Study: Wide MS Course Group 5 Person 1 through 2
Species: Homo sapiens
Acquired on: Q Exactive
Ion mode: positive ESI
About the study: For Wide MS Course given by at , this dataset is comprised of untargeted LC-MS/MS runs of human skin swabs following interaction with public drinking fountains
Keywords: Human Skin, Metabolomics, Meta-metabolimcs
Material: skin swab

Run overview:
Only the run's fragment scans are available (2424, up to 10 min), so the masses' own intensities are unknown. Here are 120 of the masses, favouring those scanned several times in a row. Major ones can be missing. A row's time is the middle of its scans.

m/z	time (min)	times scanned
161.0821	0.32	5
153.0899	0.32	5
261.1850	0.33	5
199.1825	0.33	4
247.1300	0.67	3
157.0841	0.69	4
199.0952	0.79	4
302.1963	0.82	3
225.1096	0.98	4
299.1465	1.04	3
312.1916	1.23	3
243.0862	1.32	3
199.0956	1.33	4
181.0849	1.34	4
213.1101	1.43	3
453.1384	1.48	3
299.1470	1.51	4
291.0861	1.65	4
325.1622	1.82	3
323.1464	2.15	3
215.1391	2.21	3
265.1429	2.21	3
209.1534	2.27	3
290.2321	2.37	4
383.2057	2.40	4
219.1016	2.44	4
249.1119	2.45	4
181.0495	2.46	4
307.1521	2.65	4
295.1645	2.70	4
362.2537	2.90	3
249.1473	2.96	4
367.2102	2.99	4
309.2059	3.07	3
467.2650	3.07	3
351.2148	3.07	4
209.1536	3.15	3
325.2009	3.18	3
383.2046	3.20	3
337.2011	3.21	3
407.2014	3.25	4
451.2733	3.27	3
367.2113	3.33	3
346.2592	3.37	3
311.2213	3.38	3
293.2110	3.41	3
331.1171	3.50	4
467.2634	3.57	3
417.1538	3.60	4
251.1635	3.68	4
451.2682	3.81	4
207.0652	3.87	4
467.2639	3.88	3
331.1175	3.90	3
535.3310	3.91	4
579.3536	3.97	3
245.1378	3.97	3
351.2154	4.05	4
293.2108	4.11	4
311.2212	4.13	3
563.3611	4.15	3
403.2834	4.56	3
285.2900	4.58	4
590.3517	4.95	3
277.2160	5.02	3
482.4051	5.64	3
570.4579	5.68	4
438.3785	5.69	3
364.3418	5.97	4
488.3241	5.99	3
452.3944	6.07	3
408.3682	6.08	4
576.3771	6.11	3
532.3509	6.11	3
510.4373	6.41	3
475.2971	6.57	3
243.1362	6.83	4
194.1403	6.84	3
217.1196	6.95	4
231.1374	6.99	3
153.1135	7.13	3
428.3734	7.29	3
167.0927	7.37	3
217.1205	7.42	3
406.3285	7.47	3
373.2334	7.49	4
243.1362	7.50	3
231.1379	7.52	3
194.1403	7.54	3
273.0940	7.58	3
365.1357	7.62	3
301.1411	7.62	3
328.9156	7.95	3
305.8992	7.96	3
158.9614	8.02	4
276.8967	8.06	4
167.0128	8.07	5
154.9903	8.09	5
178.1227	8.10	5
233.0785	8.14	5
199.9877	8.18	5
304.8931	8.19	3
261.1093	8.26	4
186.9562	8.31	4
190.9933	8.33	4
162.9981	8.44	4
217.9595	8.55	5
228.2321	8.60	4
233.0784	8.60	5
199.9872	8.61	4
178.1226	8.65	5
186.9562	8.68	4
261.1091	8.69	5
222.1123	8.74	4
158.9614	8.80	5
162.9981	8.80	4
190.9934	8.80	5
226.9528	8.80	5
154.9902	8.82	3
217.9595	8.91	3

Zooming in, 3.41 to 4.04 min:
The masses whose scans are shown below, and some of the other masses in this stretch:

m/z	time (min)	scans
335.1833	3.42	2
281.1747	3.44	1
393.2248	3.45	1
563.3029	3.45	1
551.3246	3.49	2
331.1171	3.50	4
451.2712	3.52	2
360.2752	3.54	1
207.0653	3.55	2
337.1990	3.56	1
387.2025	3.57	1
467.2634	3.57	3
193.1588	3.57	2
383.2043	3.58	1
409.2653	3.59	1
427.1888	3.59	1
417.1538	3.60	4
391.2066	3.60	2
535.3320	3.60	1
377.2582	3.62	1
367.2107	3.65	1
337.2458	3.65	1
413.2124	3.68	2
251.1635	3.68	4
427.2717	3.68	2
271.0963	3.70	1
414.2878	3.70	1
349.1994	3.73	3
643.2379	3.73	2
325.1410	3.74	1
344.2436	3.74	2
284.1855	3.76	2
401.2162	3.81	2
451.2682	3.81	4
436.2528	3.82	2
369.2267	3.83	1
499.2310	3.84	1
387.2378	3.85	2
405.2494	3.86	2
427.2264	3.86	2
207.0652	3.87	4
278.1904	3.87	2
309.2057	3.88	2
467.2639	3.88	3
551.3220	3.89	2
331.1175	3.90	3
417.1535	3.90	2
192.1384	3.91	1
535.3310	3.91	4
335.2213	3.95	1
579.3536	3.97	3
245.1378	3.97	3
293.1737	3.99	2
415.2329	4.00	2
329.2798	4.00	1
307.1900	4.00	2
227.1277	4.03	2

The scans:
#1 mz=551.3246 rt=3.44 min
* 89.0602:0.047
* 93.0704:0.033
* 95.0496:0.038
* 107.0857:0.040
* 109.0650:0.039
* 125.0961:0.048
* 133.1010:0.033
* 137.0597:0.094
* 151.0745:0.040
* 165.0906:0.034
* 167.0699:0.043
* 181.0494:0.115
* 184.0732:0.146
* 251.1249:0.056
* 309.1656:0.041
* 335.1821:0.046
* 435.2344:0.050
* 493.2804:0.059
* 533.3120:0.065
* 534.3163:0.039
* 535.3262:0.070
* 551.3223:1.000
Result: By mass alone: 133.1010 C10H13+, 125.0961 C8H13O+, 109.0650 C7H9O+, 107.0857 C8H11+, 95.0496 C6H7O+, 93.0704 C7H9+, 89.0602 C4H9O2+. No confident formula. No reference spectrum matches.

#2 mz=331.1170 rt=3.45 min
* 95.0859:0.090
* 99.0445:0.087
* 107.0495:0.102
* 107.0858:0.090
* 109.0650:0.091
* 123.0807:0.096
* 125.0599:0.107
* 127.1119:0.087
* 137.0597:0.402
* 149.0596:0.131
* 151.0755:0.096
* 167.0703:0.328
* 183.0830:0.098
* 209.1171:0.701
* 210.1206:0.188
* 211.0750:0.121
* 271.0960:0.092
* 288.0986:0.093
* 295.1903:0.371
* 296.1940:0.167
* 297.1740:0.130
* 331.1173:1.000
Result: Tentative composition C18H19O6+. A better scan would help confirm this. Estimated probability 0.78.
Peak formulas, by exact mass:
  95.0859 C7H11+
  99.0445 C5H7O2+
  107.0495 C7H7O+
  107.0858 C8H11+
  109.0650 C7H9O+
  125.0599 C7H9O2+
  137.0597 C8H9O2+
  149.0596 C9H9O2+
  151.0755 C9H11O2+
  167.0703 C9H11O3+
  211.0750 C14H11O2+
  271.0960 C16H15O4+
  288.0986 C16H16O5+•
  331.1173 precursor

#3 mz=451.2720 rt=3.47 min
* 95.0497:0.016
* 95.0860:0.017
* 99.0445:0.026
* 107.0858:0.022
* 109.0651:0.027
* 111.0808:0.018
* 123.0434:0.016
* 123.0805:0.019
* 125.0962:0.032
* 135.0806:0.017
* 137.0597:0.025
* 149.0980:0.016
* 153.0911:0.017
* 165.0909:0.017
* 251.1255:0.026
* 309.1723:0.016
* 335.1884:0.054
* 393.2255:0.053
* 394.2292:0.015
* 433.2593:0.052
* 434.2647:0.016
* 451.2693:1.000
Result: By mass alone: 135.0806 C9H11O+, 125.0962 C8H13O+, 111.0808 C7H11O+, 109.0651 C7H9O+, 107.0858 C8H11+, 99.0445 C5H7O2+, 95.0860 C7H11+, 95.0497 C6H7O+. No confident formula. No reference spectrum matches.

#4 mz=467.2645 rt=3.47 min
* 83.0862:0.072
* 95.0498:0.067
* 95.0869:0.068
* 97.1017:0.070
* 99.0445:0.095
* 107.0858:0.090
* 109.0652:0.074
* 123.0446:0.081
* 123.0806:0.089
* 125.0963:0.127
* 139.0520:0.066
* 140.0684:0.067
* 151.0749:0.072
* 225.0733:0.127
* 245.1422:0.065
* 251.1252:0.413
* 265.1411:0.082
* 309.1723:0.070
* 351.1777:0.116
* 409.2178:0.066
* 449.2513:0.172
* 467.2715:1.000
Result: By mass alone: 125.0963 C8H13O+, 123.0446 C7H7O2+, 109.0652 C7H9O+, 107.0858 C8H11+, 99.0445 C5H7O2+, 97.1017 C7H13+, 95.0498 C6H7O+, 83.0862 C6H11+. No confident formula. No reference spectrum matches.

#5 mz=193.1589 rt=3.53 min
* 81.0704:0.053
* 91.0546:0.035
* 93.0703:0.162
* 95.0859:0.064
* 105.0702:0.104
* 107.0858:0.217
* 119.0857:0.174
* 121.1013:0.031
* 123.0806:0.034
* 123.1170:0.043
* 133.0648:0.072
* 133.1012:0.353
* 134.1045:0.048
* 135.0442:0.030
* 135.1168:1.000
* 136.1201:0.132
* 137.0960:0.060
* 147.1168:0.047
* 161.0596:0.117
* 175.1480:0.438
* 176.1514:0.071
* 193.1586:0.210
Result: Ion C13H21O+, likely [M+H]+ of C13H20O; structure open. Estimated probability 0.80.
Chance of each structure for C13H20O [M+H]+:
  4% Ionone, CC(=O)C=CC1C(C)=CCCC1(C)C
  4% 1-(3-methyl-6-prop-1-en-2-ylcyclohex-2-en-1-yl)propan-2-one, C=C(C)C1CCC(C)=CC1CC(C)=O
  4% pseudoionone, CC(=O)C=CC=C(C)CCC=C(C)C
  88% not listed
Peak formulas, by exact mass:
  81.0704 C6H9+
  93.0703 C7H9+
  95.0859 C7H11+
  105.0702 C8H9+
  107.0858 C8H11+
  119.0857 C9H11+
  123.1170 C9H15+
  133.1012 C10H13+
  135.1168 C10H15+
  137.0960 C9H13O+
  147.1168 C11H15+
  175.1480 C13H19+
  193.1586 precursor

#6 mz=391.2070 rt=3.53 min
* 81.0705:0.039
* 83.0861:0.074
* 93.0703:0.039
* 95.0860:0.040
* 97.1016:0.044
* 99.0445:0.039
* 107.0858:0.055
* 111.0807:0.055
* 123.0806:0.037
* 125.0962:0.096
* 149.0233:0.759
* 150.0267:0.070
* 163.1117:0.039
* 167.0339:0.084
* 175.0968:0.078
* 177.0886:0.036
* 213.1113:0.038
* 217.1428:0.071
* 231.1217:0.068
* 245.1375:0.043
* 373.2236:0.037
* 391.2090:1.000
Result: Tentative composition C20H32NaO6+. A better scan would help confirm this. Estimated probability 0.65.
Peak formulas, by exact mass:
  81.0705 C6H9+
  83.0861 C6H11+
  93.0703 C7H9+
  95.0860 C7H11+
  97.1016 C7H13+
  99.0445 C5H7O2+
  107.0858 C8H11+
  111.0807 C7H11O+
  125.0962 C8H13O+
  149.0233 C8H5O3+
  163.1117 C11H15O+
  167.0339 C8H7O4+
  175.0968 C8H15O4+
  177.0886 C9H14NaO2+
  217.1428 C11H21O4+
  245.1375 C12H21O5+
  391.2090 precursor

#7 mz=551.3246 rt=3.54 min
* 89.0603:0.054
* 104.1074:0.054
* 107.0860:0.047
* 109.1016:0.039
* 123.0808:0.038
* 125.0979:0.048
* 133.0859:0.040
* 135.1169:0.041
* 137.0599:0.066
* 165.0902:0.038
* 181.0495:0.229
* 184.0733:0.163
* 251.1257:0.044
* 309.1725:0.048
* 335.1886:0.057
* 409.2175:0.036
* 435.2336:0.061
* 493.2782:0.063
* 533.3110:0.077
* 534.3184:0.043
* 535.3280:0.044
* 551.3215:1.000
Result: By mass alone: 135.1169 C10H15+, 133.0859 C6H13O3+, 109.1016 C8H13+, 107.0860 C8H11+, 104.1074 C5H14NO+, 89.0603 C4H9O2+. No confident formula. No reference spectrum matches.

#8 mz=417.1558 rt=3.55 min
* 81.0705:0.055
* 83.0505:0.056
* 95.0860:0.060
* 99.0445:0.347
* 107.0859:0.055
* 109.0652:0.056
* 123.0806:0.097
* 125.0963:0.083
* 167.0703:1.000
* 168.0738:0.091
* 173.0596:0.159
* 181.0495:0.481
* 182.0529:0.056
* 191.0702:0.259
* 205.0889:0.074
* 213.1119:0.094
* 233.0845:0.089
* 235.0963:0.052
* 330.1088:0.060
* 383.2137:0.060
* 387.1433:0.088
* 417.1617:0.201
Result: Ion C22H25O8+, likely [M+H]+ of C22H24O8; structure open. Estimated probability 0.80.
Chance of each structure:
  7% COc1cc(C2OCC3C(c4cc(OC)c5c(c4)OCO5)OCC23)cc(OC)c1O as [M+H]+
  4% COc1cc(C2OCC3C(c4cc(OC)c(O)c(OC)c4)OCC23)cc(C=O)c1O as [M+H]+
  4% Ciwujiatone, COc1cc(C(=O)C2COC(c3cc(OC)c(O)c(OC)c3)C2CO)cc(OC)c1O as [M+H-H2O]+
  4% 1-Acetoxypinoresinol, COc1cc(C2OCC3(OC(C)=O)C(c4ccc(O)c(OC)c4)OCC23)ccc1O as [M+H]+
  81% not listed
Peak formulas, by exact mass:
  81.0705 C6H9+
  95.0860 C7H11+
  99.0445 C5H7O2+
  107.0859 C8H11+
  109.0652 C7H9O+
  125.0963 C8H13O+
  167.0703 C9H11O3+
  173.0596 C11H9O2+
  181.0495 C9H9O4+
  191.0702 C11H11O3+
  213.1119 C11H17O4+
  235.0963 C13H15O4+
  387.1433 C21H23O7+

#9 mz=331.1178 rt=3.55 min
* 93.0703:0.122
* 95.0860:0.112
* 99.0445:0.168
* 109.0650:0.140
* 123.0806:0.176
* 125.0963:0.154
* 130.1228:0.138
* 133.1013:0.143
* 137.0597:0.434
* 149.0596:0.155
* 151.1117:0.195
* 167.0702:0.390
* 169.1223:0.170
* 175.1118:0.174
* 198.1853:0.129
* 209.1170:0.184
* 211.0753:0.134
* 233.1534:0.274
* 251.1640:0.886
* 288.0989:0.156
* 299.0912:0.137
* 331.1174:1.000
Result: Tentative composition C18H19O6+. A better scan would help confirm this. Estimated probability 0.71.
Peak formulas, by exact mass:
  93.0703 C7H9+
  95.0860 C7H11+
  99.0445 C5H7O2+
  109.0650 C7H9O+
  125.0963 C8H13O+
  133.1013 C10H13+
  137.0597 C8H9O2+
  149.0596 C9H9O2+
  151.1117 C10H15O+
  167.0702 C9H11O3+
  175.1118 C12H15O+
  211.0753 C14H11O2+
  288.0989 C16H16O5+•
  299.0912 C17H15O5+
  331.1174 precursor

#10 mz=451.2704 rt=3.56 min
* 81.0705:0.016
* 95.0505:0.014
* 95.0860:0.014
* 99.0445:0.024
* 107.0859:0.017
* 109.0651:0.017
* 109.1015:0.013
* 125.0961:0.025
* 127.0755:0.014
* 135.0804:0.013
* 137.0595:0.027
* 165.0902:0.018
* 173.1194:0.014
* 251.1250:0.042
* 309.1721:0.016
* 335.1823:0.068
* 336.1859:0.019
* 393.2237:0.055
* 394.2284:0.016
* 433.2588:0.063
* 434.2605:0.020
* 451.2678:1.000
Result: By mass alone: 135.0804 C9H11O+, 127.0755 C7H11O2+, 125.0961 C8H13O+, 109.1015 C8H13+, 109.0651 C7H9O+, 107.0859 C8H11+, 99.0445 C5H7O2+, 95.0860 C7H11+, 81.0705 C6H9+. No confident formula. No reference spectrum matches.

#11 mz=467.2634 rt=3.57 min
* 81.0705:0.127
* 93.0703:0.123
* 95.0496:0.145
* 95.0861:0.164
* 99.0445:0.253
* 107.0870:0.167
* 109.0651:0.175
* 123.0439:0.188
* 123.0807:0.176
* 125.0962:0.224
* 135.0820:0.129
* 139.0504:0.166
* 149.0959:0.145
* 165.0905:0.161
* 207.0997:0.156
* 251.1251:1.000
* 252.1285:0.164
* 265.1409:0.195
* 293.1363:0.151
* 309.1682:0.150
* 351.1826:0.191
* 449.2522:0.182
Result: Neutral losses: H2O to 449.2522. By mass alone: 139.0504 C6H7N2O2+, 125.0962 C8H13O+, 109.0651 C7H9O+, 99.0445 C5H7O2+, 95.0861 C7H11+, 95.0496 C6H7O+, 93.0703 C7H9+, 81.0705 C6H9+. No confident formula. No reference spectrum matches.

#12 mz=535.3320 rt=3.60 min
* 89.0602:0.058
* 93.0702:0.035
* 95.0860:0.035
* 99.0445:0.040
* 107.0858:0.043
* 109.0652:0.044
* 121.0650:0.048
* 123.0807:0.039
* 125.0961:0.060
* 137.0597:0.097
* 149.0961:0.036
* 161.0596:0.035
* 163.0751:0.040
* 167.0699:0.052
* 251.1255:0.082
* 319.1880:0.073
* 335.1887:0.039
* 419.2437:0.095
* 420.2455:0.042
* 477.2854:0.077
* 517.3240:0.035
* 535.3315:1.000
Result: By mass alone: 149.0961 C10H13O+, 125.0961 C8H13O+, 121.0650 C8H9O+, 109.0652 C7H9O+, 107.0858 C8H11+, 99.0445 C5H7O2+, 95.0860 C7H11+, 93.0702 C7H9+, 89.0602 C4H9O2+. No confident formula. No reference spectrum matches.

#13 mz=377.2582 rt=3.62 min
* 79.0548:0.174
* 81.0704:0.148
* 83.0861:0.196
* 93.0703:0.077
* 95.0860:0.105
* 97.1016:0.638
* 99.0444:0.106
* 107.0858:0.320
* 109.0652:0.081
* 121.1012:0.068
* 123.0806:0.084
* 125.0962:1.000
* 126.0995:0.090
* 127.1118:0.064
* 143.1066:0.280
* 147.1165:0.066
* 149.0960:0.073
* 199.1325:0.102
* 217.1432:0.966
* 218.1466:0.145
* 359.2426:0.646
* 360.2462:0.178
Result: By mass alone: 147.1165 C11H15+, 143.1066 C8H15O2+, 127.1118 C8H15O+, 125.0962 C8H13O+, 121.1012 C9H13+, 109.0652 C7H9O+, 107.0858 C8H11+, 99.0444 C5H7O2+, 97.1016 C7H13+, 95.0860 C7H11+, 93.0703 C7H9+, 83.0861 C6H11+, 81.0704 C6H9+, 79.0548 C6H7+. No confident formula. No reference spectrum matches.

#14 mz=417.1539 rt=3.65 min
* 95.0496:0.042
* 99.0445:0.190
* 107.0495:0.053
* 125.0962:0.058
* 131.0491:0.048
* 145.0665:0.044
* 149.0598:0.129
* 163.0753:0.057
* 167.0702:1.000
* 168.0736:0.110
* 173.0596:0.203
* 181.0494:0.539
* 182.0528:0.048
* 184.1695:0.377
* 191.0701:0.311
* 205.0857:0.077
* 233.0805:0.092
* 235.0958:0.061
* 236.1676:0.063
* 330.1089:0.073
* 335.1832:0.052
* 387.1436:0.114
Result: Tentative composition C22H25O8+. A better scan would help confirm this. Estimated probability 0.85.
Peak formulas, by exact mass:
  95.0496 C6H7O+
  99.0445 C5H7O2+
  107.0495 C7H7O+
  125.0962 C8H13O+
  131.0491 C9H7O+
  149.0598 C9H9O2+
  163.0753 C10H11O2+
  167.0702 C9H11O3+
  173.0596 C11H9O2+
  181.0494 C9H9O4+
  191.0701 C11H11O3+
  205.0857 C12H13O3+
  233.0805 C13H13O4+
  235.0958 C13H15O4+
  387.1436 C21H23O7+

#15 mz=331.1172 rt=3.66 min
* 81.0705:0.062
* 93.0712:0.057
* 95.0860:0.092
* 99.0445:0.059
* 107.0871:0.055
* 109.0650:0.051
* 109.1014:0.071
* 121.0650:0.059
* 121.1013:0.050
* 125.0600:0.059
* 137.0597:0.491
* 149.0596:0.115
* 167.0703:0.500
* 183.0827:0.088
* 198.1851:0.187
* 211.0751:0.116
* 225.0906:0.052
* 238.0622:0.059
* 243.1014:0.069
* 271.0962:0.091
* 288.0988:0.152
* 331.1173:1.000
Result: Ion C18H19O6+, likely [M+H]+ of C18H18O6; structure open. Estimated probability 0.79.
Peak formulas, by exact mass:
  81.0705 C6H9+
  95.0860 C7H11+
  99.0445 C5H7O2+
  109.0650 C7H9O+
  109.1014 C8H13+
  121.0650 C8H9O+
  121.1013 C9H13+
  125.0600 C7H9O2+
  137.0597 C8H9O2+
  149.0596 C9H9O2+
  167.0703 C9H11O3+
  211.0751 C14H11O2+
  225.0906 C15H13O2+
  238.0622 C15H10O3+•
  243.1014 C15H15O3+
  271.0962 C16H15O4+
  288.0988 C16H16O5+•
  331.1173 precursor

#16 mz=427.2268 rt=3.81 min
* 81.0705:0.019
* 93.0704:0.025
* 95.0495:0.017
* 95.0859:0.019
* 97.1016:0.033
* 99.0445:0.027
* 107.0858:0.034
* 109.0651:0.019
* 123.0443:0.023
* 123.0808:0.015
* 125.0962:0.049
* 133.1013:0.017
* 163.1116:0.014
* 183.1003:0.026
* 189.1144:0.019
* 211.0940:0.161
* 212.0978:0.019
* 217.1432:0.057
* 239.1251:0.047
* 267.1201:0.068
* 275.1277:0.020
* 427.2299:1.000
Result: By mass alone: 133.1013 C10H13+, 125.0962 C8H13O+, 123.0443 C7H7O2+, 109.0651 C7H9O+, 107.0858 C8H11+, 99.0445 C5H7O2+, 97.1016 C7H13+, 95.0859 C7H11+, 95.0495 C6H7O+, 93.0704 C7H9+, 81.0705 C6H9+. No confident formula. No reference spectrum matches.

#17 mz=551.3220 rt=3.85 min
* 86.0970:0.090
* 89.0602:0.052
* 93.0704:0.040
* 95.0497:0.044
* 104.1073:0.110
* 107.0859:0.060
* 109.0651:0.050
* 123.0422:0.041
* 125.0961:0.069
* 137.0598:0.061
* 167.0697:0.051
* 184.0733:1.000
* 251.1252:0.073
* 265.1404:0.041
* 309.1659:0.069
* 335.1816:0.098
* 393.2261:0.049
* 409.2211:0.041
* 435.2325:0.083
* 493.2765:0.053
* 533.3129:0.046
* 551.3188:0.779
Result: By mass alone: 125.0961 C8H13O+, 107.0859 C8H11+, 104.1073 C5H14NO+, 89.0602 C4H9O2+, 86.0970 C5H12N+. No confident formula. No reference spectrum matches.

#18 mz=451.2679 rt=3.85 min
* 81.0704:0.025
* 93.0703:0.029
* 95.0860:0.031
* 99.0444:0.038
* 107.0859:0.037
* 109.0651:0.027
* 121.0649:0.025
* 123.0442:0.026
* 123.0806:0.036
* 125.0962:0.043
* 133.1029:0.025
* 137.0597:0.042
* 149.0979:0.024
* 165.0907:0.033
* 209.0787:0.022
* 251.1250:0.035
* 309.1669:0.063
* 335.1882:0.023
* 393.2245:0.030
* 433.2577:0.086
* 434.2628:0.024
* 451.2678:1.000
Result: Neutral losses: H2O to 433.2577. By mass alone: 125.0962 C8H13O+, 123.0442 C7H7O2+, 121.0649 C8H9O+, 109.0651 C7H9O+, 107.0859 C8H11+, 99.0444 C5H7O2+, 95.0860 C7H11+, 93.0703 C7H9+, 81.0704 C6H9+. Ranked ion formulas (unconfirmed): C23H40NaO7+ 0.33. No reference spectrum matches.

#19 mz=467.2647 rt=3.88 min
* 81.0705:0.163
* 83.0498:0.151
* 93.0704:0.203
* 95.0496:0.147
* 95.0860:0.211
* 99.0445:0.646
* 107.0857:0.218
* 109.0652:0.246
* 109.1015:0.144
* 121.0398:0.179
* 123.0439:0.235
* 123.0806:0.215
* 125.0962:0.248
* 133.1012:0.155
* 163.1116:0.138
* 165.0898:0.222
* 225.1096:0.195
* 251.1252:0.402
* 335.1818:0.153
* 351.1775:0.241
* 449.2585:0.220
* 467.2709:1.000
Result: By mass alone: 133.1012 C10H13+, 125.0962 C8H13O+, 109.1015 C8H13+, 109.0652 C7H9O+, 107.0857 C8H11+, 99.0445 C5H7O2+, 95.0860 C7H11+, 95.0496 C6H7O+, 93.0704 C7H9+, 83.0498 C5H7O+, 81.0705 C6H9+. No confident formula. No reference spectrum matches.

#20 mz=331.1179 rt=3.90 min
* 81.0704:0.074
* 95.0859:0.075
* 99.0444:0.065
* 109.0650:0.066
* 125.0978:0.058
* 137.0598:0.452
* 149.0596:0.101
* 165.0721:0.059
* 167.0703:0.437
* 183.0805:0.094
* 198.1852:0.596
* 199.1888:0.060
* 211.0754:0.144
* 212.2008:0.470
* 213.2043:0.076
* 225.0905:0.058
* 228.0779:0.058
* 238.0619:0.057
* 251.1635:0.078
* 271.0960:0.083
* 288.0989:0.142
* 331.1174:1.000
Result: Ion C18H19O6+, likely [M+H]+ of C18H18O6; structure open. Estimated probability 0.84.
Peak formulas, by exact mass:
  81.0704 C6H9+
  95.0859 C7H11+
  99.0444 C5H7O2+
  109.0650 C7H9O+
  137.0598 C8H9O2+
  149.0596 C9H9O2+
  167.0703 C9H11O3+
  183.0805 C13H11O+
  211.0754 C14H11O2+
  225.0905 C15H13O2+
  271.0960 C16H15O4+
  288.0989 C16H16O5+•
  331.1174 precursor

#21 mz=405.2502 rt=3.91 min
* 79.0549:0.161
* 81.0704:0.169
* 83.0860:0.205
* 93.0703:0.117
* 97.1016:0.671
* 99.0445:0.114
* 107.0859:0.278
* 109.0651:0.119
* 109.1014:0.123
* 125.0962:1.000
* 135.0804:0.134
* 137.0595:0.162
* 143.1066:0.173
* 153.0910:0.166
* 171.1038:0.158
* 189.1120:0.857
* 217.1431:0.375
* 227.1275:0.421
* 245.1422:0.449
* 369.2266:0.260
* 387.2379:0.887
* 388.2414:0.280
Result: Tentative composition C20H37O8+.
Peak formulas, by exact mass:
  79.0549 C6H7+
  81.0704 C6H9+
  83.0860 C6H11+
  93.0703 C7H9+
  97.1016 C7H13+
  99.0445 C5H7O2+
  107.0859 C8H11+
  109.0651 C7H9O+
  109.1014 C8H13+
  125.0962 C8H13O+
  135.0804 C9H11O+
  137.0595 C8H9O2+
  143.1066 C8H15O2+
  153.0910 C9H13O2+
  189.1120 C9H17O4+
  217.1431 C11H21O4+
  227.1275 C12H19O4+
  369.2266 C20H33O6+
  387.2379 C20H35O7+

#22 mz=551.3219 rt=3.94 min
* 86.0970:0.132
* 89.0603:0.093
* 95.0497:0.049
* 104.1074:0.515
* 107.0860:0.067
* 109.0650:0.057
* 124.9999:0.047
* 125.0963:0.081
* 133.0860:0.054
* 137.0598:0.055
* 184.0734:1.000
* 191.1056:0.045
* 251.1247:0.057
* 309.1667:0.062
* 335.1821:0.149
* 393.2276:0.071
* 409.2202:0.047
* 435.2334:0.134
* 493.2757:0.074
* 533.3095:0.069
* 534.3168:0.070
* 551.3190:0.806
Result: By mass alone: 133.0860 C6H13O3+, 125.0963 C8H13O+, 109.0650 C7H9O+, 107.0860 C8H11+, 104.1074 C5H14NO+, 89.0603 C4H9O2+, 86.0970 C5H12N+. No confident formula. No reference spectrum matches.

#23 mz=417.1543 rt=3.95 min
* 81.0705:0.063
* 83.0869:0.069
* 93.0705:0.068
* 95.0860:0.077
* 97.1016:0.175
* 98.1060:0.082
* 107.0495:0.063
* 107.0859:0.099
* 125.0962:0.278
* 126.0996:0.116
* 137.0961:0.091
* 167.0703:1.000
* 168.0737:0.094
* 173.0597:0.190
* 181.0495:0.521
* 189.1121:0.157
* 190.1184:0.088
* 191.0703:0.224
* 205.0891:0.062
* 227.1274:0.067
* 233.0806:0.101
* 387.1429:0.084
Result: Tentative composition C22H25O8+. Estimated probability 0.89.
Chance of each structure for C22H26O9 [M+H-H2O]+:
  20% Ciwujiatone, COc1cc(C(=O)C2COC(c3cc(OC)c(O)c(OC)c3)C2CO)cc(OC)c1O
  80% not listed
Peak formulas, by exact mass:
  81.0705 C6H9+
  93.0705 C7H9+
  95.0860 C7H11+
  97.1016 C7H13+
  107.0495 C7H7O+
  107.0859 C8H11+
  125.0962 C8H13O+
  137.0961 C9H13O+
  167.0703 C9H11O3+
  173.0597 C11H9O2+
  181.0495 C9H9O4+
  189.1121 C9H17O4+
  191.0703 C11H11O3+
  227.1274 C12H19O4+
  233.0806 C13H13O4+
  387.1429 C21H23O7+

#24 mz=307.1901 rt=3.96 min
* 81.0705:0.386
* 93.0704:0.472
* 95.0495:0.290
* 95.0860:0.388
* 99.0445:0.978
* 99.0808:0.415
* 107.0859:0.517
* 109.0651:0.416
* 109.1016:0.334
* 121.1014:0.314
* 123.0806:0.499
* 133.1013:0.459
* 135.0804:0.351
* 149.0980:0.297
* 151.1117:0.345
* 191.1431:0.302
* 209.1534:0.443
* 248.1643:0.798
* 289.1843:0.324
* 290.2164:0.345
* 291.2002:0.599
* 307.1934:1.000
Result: By mass alone: 151.1117 C10H15O+, 135.0804 C9H11O+, 133.1013 C10H13+, 121.1014 C9H13+, 109.1016 C8H13+, 109.0651 C7H9O+, 107.0859 C8H11+, 99.0808 C6H11O+, 99.0445 C5H7O2+, 95.0860 C7H11+, 95.0495 C6H7O+, 93.0704 C7H9+, 81.0705 C6H9+. No confident formula. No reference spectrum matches.

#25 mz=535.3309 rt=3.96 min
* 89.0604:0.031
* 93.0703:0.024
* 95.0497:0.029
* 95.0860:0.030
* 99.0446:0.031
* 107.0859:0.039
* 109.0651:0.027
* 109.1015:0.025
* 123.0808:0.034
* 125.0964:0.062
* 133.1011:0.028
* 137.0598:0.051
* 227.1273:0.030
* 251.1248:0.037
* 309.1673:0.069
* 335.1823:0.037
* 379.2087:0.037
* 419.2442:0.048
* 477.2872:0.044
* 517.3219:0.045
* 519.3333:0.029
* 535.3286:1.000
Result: Neutral losses: H2O to 517.3219. By mass alone: 133.1011 C10H13+, 125.0964 C8H13O+, 109.1015 C8H13+, 109.0651 C7H9O+, 107.0859 C8H11+, 99.0446 C5H7O2+, 95.0860 C7H11+, 95.0497 C6H7O+, 93.0703 C7H9+, 89.0604 C4H9O2+. No confident formula. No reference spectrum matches.

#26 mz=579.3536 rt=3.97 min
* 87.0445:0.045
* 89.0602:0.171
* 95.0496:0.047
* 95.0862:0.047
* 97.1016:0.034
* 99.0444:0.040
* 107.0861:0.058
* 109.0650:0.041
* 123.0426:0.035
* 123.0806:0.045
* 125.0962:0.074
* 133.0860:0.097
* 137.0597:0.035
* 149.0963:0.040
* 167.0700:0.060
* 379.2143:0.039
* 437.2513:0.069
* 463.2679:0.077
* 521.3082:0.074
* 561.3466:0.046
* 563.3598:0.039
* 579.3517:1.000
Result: Tentative composition C32H51O9+. A better scan would help confirm this. Estimated probability 0.81.
Peak formulas, by exact mass:
  87.0445 C4H7O2+
  95.0496 C6H7O+
  95.0862 C7H11+
  97.1016 C7H13+
  99.0444 C5H7O2+
  107.0861 C8H11+
  109.0650 C7H9O+
  125.0962 C8H13O+
  137.0597 C8H9O2+
  149.0963 C10H13O+
  167.0700 C9H11O3+
  463.2679 C26H39O7+
  579.3517 precursor

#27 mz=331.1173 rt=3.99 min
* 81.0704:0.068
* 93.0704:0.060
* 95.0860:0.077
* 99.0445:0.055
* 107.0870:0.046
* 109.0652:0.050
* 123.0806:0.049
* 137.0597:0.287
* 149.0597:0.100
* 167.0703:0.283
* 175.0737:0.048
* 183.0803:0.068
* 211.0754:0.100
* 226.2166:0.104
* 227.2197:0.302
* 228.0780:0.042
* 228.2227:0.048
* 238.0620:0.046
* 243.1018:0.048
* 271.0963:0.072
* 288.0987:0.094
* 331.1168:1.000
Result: Tentative composition C18H19O6+. Estimated probability 0.63.
Peak formulas, by exact mass:
  81.0704 C6H9+
  93.0704 C7H9+
  95.0860 C7H11+
  99.0445 C5H7O2+
  109.0652 C7H9O+
  137.0597 C8H9O2+
  149.0597 C9H9O2+
  167.0703 C9H11O3+
  183.0803 C13H11O+
  211.0754 C14H11O2+
  228.0780 C14H12O3+•
  238.0620 C15H10O3+•
  243.1018 C15H15O3+
  271.0963 C16H15O4+
  288.0987 C16H16O5+•
  331.1168 precursor

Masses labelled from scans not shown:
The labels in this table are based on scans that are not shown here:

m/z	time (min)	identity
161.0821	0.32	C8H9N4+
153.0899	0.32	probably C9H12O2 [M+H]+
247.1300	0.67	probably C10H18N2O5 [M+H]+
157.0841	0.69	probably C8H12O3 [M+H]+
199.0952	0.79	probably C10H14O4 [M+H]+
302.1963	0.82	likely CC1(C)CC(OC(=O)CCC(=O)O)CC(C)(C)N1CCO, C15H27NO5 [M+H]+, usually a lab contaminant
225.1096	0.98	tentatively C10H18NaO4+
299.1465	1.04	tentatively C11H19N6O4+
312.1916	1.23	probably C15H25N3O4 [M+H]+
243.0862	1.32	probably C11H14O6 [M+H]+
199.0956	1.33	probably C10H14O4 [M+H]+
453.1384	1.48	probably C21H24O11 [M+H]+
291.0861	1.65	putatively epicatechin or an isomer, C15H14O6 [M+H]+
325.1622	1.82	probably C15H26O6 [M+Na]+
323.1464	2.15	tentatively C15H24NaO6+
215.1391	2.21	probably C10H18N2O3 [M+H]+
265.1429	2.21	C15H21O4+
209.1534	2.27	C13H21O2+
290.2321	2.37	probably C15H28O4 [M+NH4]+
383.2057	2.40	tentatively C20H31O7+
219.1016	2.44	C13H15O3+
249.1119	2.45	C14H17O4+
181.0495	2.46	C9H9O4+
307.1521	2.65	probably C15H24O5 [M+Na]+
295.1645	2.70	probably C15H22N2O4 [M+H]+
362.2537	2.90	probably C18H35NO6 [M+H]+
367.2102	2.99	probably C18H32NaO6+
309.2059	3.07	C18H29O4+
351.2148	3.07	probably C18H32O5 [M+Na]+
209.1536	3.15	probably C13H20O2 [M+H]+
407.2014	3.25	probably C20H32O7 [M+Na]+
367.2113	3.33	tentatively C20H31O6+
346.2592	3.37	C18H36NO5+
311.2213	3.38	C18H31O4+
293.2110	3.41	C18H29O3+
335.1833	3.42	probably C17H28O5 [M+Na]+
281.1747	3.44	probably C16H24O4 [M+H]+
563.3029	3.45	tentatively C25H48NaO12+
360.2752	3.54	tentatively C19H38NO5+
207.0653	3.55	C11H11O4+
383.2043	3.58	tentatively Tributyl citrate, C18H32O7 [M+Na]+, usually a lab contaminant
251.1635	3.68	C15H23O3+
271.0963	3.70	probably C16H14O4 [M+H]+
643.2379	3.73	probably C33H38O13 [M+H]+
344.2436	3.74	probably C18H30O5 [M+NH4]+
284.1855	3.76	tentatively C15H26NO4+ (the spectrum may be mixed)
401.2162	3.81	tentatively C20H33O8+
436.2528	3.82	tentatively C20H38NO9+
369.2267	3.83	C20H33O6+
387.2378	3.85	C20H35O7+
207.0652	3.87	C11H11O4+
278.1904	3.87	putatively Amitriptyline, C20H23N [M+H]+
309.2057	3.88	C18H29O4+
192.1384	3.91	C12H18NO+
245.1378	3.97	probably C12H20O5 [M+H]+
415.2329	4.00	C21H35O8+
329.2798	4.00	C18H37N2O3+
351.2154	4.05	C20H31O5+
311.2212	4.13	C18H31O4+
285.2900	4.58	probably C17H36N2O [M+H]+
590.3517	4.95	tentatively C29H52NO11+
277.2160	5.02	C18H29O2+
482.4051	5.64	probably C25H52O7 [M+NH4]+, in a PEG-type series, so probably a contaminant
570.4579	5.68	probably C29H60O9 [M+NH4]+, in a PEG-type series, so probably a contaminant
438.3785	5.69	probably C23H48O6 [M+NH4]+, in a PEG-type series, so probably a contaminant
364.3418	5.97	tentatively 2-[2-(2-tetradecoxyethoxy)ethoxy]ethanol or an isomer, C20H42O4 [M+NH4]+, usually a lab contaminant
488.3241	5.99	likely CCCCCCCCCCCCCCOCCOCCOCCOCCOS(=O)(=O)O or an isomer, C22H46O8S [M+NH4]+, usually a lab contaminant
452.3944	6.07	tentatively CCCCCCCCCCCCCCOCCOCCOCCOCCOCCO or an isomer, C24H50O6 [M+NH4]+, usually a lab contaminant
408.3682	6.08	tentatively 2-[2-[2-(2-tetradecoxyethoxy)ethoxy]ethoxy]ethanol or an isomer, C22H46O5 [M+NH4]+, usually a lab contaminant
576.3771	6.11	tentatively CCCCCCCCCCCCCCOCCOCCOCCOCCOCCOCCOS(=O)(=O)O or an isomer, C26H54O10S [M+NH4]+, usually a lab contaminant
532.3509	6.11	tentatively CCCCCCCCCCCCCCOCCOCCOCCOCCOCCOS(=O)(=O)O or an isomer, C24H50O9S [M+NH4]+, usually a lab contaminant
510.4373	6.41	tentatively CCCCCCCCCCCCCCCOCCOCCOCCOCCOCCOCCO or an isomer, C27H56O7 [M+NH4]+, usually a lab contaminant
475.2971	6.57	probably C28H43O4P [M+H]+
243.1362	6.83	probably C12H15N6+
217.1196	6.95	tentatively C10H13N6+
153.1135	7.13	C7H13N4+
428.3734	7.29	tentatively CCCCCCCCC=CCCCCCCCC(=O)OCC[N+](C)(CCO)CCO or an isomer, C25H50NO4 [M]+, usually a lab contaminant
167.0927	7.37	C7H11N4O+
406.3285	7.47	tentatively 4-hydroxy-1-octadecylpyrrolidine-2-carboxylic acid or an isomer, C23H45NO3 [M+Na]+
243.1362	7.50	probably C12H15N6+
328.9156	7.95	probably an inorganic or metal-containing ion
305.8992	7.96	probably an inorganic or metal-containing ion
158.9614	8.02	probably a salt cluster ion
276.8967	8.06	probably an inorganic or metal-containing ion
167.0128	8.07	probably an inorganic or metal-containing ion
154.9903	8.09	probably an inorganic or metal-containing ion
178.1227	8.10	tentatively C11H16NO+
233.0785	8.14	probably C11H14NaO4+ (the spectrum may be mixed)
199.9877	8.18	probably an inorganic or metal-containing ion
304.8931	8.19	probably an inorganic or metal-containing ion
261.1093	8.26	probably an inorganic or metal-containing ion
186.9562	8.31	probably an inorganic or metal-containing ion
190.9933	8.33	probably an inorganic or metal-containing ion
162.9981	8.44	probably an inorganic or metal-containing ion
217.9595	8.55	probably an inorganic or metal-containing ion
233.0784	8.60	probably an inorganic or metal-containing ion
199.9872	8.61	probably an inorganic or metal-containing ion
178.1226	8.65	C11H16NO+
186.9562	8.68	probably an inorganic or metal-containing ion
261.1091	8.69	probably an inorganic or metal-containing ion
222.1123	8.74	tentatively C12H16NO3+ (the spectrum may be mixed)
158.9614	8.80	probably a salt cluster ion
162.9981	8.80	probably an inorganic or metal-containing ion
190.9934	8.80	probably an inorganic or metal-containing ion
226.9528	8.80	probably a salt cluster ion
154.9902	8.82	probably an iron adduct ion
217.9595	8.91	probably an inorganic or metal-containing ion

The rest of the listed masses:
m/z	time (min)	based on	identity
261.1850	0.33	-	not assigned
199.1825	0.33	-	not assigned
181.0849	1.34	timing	probably [M+H-H2O]+ of the molecule that gives 199.0956 (C10H14O4)
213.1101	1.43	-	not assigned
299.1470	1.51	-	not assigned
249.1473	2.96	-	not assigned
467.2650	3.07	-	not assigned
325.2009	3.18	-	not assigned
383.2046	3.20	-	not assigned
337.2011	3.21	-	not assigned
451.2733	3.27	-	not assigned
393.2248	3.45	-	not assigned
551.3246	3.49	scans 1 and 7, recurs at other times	not assigned (perhaps background, or a peak's tail)
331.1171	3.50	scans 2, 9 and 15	probably C18H18O6 [M+H]+
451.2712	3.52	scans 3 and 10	not assigned
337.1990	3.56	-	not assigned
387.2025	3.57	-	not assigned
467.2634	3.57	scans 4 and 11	not assigned
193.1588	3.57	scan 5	probably C13H20O [M+H]+
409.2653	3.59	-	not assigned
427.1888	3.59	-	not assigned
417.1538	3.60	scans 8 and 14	probably C22H24O8 [M+H]+
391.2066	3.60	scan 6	tentatively C20H32NaO6+
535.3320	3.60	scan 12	not assigned
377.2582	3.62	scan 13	not assigned
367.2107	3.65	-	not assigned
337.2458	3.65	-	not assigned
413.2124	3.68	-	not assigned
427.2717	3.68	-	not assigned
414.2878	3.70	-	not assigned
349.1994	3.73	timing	probably [M+Na]+ of the molecule that gives 344.2436 (C18H30O5)
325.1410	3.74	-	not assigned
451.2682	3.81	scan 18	not assigned
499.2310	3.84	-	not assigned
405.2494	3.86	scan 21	tentatively C20H37O8+
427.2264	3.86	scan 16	not assigned
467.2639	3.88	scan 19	not assigned
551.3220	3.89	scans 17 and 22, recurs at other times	not assigned (perhaps background, or a peak's tail)
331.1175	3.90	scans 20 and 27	probably C18H18O6 [M+H]+
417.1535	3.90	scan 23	tentatively C22H25O8+
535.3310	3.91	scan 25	not assigned
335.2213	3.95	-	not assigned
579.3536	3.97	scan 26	tentatively C32H51O9+
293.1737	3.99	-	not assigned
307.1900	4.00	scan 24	not assigned
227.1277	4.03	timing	probably [M+H-H2O]+ of the molecule that gives 245.1378 (C12H20O5)
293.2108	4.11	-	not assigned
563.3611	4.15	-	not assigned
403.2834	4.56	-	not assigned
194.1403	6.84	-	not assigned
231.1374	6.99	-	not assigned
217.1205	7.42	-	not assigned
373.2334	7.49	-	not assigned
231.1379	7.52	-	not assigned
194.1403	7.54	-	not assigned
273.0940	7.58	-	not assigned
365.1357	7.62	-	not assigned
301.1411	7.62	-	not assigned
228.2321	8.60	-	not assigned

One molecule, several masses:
- At 1.33 min, 2 masses probably come from one molecule, C10H14O4: 199.0956 [M+H]+ and 181.0849 [M+H-H2O]+.
- At 3.74 min, 2 masses probably come from one molecule, C18H30O5: 344.2436 [M+NH4]+ and 349.1994 [M+Na]+.
- At 3.97 min, 2 masses probably come from one molecule, C12H20O5: 245.1378 [M+H]+ and 227.1277 [M+H-H2O]+.